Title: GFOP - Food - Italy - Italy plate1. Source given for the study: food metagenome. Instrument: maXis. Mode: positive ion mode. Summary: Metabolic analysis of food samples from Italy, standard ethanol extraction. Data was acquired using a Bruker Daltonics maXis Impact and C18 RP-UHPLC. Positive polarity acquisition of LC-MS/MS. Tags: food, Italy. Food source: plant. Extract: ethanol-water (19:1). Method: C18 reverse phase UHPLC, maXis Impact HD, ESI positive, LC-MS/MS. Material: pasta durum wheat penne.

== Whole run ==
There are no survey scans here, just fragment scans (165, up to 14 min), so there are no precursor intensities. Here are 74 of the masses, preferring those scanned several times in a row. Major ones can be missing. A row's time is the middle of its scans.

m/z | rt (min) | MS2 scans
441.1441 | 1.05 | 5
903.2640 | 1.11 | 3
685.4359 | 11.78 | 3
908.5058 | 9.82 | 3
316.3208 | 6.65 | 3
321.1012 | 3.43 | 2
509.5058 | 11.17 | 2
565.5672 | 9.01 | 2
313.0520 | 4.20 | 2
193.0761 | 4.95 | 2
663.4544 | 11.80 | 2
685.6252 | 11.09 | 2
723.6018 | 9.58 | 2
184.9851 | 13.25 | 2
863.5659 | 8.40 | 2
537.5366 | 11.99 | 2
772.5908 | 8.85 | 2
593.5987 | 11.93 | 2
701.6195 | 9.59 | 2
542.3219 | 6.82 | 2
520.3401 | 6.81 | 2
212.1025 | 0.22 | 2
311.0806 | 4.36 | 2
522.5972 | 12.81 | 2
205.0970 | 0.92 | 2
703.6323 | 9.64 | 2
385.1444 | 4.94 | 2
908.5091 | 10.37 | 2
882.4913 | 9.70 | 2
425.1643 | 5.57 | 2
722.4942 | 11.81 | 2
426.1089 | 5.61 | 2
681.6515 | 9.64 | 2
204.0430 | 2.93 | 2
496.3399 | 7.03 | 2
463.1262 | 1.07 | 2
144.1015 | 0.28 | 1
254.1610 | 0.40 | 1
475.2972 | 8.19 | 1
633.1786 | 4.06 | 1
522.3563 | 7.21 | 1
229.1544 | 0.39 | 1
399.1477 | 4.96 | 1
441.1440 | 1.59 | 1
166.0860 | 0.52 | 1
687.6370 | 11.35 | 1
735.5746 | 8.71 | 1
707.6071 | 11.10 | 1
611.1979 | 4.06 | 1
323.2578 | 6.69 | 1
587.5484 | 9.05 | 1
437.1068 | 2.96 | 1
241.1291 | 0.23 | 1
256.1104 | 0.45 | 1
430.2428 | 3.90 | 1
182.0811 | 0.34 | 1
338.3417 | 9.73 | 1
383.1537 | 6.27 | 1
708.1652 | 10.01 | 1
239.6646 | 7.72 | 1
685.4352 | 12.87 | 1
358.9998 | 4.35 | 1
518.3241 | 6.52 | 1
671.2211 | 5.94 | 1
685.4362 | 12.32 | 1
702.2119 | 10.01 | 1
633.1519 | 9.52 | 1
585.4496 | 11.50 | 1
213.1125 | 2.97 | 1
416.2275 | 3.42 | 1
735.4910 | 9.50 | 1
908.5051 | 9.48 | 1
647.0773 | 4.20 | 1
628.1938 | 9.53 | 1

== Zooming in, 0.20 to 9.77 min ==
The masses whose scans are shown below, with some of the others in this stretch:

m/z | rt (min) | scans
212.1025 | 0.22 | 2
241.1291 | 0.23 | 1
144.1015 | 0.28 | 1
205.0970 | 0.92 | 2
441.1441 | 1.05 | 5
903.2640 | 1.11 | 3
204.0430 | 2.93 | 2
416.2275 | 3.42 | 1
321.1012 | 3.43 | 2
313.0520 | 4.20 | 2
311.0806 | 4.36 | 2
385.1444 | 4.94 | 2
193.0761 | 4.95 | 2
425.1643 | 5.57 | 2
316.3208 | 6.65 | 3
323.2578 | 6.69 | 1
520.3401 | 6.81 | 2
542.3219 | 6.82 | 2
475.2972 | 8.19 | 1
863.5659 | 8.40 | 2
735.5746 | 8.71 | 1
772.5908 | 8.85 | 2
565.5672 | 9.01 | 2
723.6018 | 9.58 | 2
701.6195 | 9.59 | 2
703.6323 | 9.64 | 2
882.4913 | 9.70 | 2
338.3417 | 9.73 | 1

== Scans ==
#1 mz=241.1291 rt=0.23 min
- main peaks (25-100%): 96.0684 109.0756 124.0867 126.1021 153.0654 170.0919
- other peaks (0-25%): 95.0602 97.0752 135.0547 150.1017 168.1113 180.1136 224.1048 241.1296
Level 2: Anserine | C10H16N4O3 | [M+H]+ | Cn1cncc1CC(N=C(O)CCN)C(=O)O Isomers are not excluded. (Organic acids and derivatives / Peptidomimetics).
Assigned peaks: 241.1296 = C10H17N4O3+ (precursor); 180.1136 = C9H14N3O+ loss of CH3NO2; 170.0919 = C7H12N3O2+ loss of C3H5NO; 153.0654 = C7H9N2O2+ from *C(Cc1cncn1C)C(=O)O; 150.1017 = C8H12N3+ loss of C2H5NO3; 135.0547 = C7H7N2O+; 126.1021 = C6H12N3+; 124.0867 = C6H10N3+; 109.0756 = C6H9N2+; 97.0752 = C5H9N2+ from *Cc1cncn1C; 95.0602 = C5H7N2+ from *Cc1cncn1C

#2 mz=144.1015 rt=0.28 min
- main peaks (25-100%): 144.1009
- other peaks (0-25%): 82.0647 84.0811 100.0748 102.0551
Ion formula C7H14NO2+; adduct and structure open. Confidence 1.00.
Assigned peaks: 144.1009 = C7H14NO2+ (precursor); 102.0551 = C4H8NO2+ loss of C3H6; 100.0748 = C5H10NO+ loss of C2H4O; 84.0811 = C5H10N+ loss of C2H4O2; 82.0647 = C5H8N+ loss of C2H6O2

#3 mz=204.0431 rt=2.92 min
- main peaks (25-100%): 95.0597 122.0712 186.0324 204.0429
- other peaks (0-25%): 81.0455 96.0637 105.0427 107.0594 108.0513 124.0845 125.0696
C6H10N3O3S+; most likely C6H9N3O3S as [M+H]+. No structure assigned. Confidence 0.90.
Assigned peaks: 204.0429 = C6H10N3O3S+ (precursor); 186.0324 = C6H8N3O2S+ loss of H2O; 122.0712 = C6H8N3+ loss of H2O3S; 107.0594 = C6H7N2+ loss of H3NO3S; 95.0597 = C5H7N2+; 81.0455 = C4H5N2+

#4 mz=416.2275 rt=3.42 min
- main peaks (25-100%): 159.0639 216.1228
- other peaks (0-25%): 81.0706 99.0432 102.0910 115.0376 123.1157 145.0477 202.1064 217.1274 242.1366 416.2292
C20H34NO8+; most likely C20H33NO8 as [M+H]+. No structure assigned. Confidence 0.98.
Ranked candidates for C20H33NO8 [M+H]+: COC(=O)CCC(=O)OCCN1C(C)(C)CC(OC(=O)CCC(=O)O)CC1(C)C (in silico), p=0.17; something else, p=0.83
Assigned peaks: 416.2292 = C20H34NO8+ (precursor); 216.1228 = C10H18NO4+; 202.1064 = C9H16NO4+; 159.0639 = C7H11O4+; 123.1157 = C9H15+; 102.0910 = C5H12NO+; 99.0432 = C5H7O2+; 81.0706 = C6H9+

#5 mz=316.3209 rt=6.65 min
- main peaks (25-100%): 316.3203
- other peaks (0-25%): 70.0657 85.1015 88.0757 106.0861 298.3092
Ion formula C19H42NO2+; adduct and structure open. Confidence 1.00.
Assigned peaks: 316.3203 = C19H42NO2+ (precursor); 298.3092 = C19H40NO+ loss of H2O; 85.1015 = C6H13+

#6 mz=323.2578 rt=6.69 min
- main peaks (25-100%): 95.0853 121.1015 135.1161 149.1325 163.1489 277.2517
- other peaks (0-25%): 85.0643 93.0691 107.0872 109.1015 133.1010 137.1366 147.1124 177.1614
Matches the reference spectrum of Imbricatolic Acid. Formula C20H34O3, ion [M+H]+, structure C=C1CCC2C(C)(C(=O)O)CCCC2(C)C1CCC(C)CCO. Regioisomers cannot be ruled out by MS2. Compound class: Prenol lipids.
Assigned peaks: 277.2517 = C19H33O+ loss of CH2O2; 149.1325 = C11H17+; 135.1161 = C10H15+; 133.1010 = C10H13+; 121.1015 = C9H13+; 109.1015 = C8H13+; 95.0853 = C7H11+; 93.0691 = C7H9+; 85.0643 = C5H9O+

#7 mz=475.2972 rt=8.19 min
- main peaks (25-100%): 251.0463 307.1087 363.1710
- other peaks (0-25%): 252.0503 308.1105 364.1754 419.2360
C28H44O4P+; most likely C28H43O4P as [M+H]+. No structure assigned. Confidence 0.90. Likely class: Organic phosphoric acids and derivatives.
Assigned peaks: 363.1710 = C20H28O4P+; 307.1087 = C16H20O4P+; 251.0463 = C12H12O4P+

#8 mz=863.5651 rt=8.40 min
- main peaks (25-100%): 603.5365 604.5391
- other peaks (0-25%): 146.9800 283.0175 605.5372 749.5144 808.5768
C45H84O13P+; most likely C45H83O13P as [M+H]+. No structure assigned. Confidence 0.96. Likely class: Glycerophospholipids.
Assigned peaks: 603.5365 = C39H71O4+

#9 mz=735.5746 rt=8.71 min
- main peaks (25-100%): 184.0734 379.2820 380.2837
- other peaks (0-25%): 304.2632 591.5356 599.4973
Ion formula C42H80NaO8+; adduct and structure open. Confidence 0.95. Likely class: Glycerolipids.
Assigned peaks: 599.4973 = C37H68NaO4+; 591.5356 = C38H71O4+

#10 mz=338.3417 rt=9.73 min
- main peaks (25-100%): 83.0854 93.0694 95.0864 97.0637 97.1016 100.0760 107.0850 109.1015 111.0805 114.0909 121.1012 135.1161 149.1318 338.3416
C22H43NO, seen as [M+H]+: FA 22:1 amide. Double-bond position and branching are not determined. Class: fatty acid amide.
Assigned peaks: 338.3416 = C22H44NO+ (precursor); 149.1318 = C11H17+; 135.1161 = C10H15+; 121.1012 = C9H13+; 114.0909 = C6H12NO+; 111.0805 = C7H11O+; 109.1015 = C8H13+; 107.0850 = C8H11+; 100.0760 = C5H10NO+; 97.1016 = C7H13+; 97.0637 = C6H9O+; 93.0694 = C7H9+; 83.0854 = C6H11+

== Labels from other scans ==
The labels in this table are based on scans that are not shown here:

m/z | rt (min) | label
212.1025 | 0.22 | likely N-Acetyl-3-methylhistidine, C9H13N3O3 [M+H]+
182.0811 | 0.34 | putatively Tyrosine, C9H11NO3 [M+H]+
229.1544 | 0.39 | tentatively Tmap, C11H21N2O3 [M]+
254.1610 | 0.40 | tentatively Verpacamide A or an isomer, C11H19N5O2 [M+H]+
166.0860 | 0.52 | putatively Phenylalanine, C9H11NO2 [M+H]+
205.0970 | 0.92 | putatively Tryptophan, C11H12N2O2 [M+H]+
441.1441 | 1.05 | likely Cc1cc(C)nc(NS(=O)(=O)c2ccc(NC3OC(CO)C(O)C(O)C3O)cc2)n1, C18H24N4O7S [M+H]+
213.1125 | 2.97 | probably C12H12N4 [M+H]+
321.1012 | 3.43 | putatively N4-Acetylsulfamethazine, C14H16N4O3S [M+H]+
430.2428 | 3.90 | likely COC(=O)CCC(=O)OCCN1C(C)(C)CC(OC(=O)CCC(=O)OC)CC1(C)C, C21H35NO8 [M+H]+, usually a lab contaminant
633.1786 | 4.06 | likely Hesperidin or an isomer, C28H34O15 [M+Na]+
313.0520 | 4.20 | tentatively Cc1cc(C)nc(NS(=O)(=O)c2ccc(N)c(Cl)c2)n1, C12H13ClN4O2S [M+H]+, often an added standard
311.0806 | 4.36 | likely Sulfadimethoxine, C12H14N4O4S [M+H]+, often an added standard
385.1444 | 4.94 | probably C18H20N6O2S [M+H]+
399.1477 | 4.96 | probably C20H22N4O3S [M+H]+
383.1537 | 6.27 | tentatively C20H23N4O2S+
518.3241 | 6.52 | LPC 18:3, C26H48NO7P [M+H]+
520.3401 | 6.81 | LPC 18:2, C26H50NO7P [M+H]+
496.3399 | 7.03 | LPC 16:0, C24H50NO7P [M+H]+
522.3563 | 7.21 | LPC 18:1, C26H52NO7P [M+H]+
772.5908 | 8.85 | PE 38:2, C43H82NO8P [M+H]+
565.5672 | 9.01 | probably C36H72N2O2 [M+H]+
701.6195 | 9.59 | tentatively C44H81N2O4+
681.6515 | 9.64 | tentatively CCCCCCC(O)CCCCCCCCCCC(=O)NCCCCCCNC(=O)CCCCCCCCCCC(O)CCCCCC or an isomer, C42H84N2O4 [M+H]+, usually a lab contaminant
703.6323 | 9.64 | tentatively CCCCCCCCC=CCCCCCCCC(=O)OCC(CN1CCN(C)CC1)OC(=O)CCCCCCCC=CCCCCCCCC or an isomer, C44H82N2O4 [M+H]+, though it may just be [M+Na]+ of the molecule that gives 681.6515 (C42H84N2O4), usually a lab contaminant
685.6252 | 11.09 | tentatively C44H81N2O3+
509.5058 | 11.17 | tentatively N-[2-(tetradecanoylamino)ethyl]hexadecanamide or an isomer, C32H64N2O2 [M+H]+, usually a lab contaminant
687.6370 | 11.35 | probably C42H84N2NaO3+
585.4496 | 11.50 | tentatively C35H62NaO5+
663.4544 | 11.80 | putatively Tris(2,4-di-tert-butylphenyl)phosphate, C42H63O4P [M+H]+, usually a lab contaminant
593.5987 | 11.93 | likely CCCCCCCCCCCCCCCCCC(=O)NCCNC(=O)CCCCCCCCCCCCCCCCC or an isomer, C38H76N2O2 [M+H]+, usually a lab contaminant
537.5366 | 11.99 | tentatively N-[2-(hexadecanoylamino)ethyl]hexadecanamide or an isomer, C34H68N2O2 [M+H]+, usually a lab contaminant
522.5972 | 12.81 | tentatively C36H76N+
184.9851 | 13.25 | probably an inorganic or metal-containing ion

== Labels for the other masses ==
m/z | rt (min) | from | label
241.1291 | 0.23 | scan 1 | putatively Anserine, C10H16N4O3 [M+H]+
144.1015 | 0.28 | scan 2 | C7H14NO2+
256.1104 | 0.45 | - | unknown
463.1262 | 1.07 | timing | probably [M+Na]+ of the molecule that gives 441.1441 (C18H24N4O7S)
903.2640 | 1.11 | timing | probably [2M+Na]+ of the molecule that gives 441.1441 (C18H24N4O7S)
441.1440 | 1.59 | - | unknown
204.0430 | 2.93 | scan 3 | probably C6H9N3O3S [M+H]+
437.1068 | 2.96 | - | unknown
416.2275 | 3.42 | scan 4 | probably C20H33NO8 [M+H]+
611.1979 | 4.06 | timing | probably [M+H]+ of the molecule that gives 633.1786 (likely Hesperidin or an isomer)
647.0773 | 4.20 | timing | probably [2M+Na]+ of the molecule that gives 313.0520 (tentatively Cc1cc(C)nc(NS(=O)(=O)c2ccc(N)c(Cl)c2)n1), often an added standard
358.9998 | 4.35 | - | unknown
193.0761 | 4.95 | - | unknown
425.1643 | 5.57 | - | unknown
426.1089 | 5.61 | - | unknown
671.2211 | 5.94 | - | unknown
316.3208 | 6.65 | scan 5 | C19H42NO2+
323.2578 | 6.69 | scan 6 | putatively Imbricatolic Acid, C20H34O3 [M+H]+
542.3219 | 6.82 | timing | probably [M+Na]+ of the molecule that gives 520.3401 (LPC 18:2)
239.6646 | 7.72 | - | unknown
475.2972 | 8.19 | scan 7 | probably C28H43O4P [M+H]+
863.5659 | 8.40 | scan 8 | probably C45H83O13P [M+H]+
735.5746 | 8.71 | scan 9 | C42H80NaO8+
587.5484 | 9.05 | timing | probably [M+Na]+ of the molecule that gives 565.5672 (C36H72N2O2)
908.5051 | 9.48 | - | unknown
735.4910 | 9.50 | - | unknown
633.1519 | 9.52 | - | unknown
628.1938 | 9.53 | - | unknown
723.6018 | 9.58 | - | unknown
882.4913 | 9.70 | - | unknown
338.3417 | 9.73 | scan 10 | putatively FA 22:1 amide, C22H43NO [M+H]+, usually a lab contaminant
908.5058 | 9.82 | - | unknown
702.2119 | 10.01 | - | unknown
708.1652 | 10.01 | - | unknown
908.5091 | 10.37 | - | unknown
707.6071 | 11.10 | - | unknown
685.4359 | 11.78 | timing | probably [M+Na]+ of the molecule that gives 663.4544 (putatively Tris(2,4-di-tert-butylphenyl)phosphate), usually a lab contaminant
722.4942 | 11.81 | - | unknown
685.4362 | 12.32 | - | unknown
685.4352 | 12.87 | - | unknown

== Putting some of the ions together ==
- At 1.05 min, 3 masses probably come from one molecule, likely Cc1cc(C)nc(NS(=O)(=O)c2ccc(NC3OC(CO)C(O)C(O)C3O)cc2)n1 (C18H24N4O7S): 441.1441 [M+H]+, 463.1262 [M+Na]+ and 903.2640 [2M+Na]+.
- At 4.06 min, 2 masses probably come from one molecule, likely Hesperidin or an isomer (C28H34O15): 633.1786 [M+Na]+ and 611.1979 [M+H]+.
- At 4.20 min, 2 masses probably come from one molecule, tentatively Cc1cc(C)nc(NS(=O)(=O)c2ccc(N)c(Cl)c2)n1 (C12H13ClN4O2S), often an added standard: 313.0520 [M+H]+ and 647.0773 [2M+Na]+.
- At 6.81 min, 2 masses probably come from one molecule, LPC 18:2 (C26H50NO7P): 520.3401 [M+H]+ and 542.3219 [M+Na]+.
- At 9.01 min, 2 masses probably come from one molecule, C36H72N2O2: 565.5672 [M+H]+ and 587.5484 [M+Na]+.
- At 11.80 min, 2 masses probably come from one molecule, putatively Tris(2,4-di-tert-butylphenyl)phosphate (C42H63O4P), usually a lab contaminant: 663.4544 [M+H]+ and 685.4359 [M+Na]+.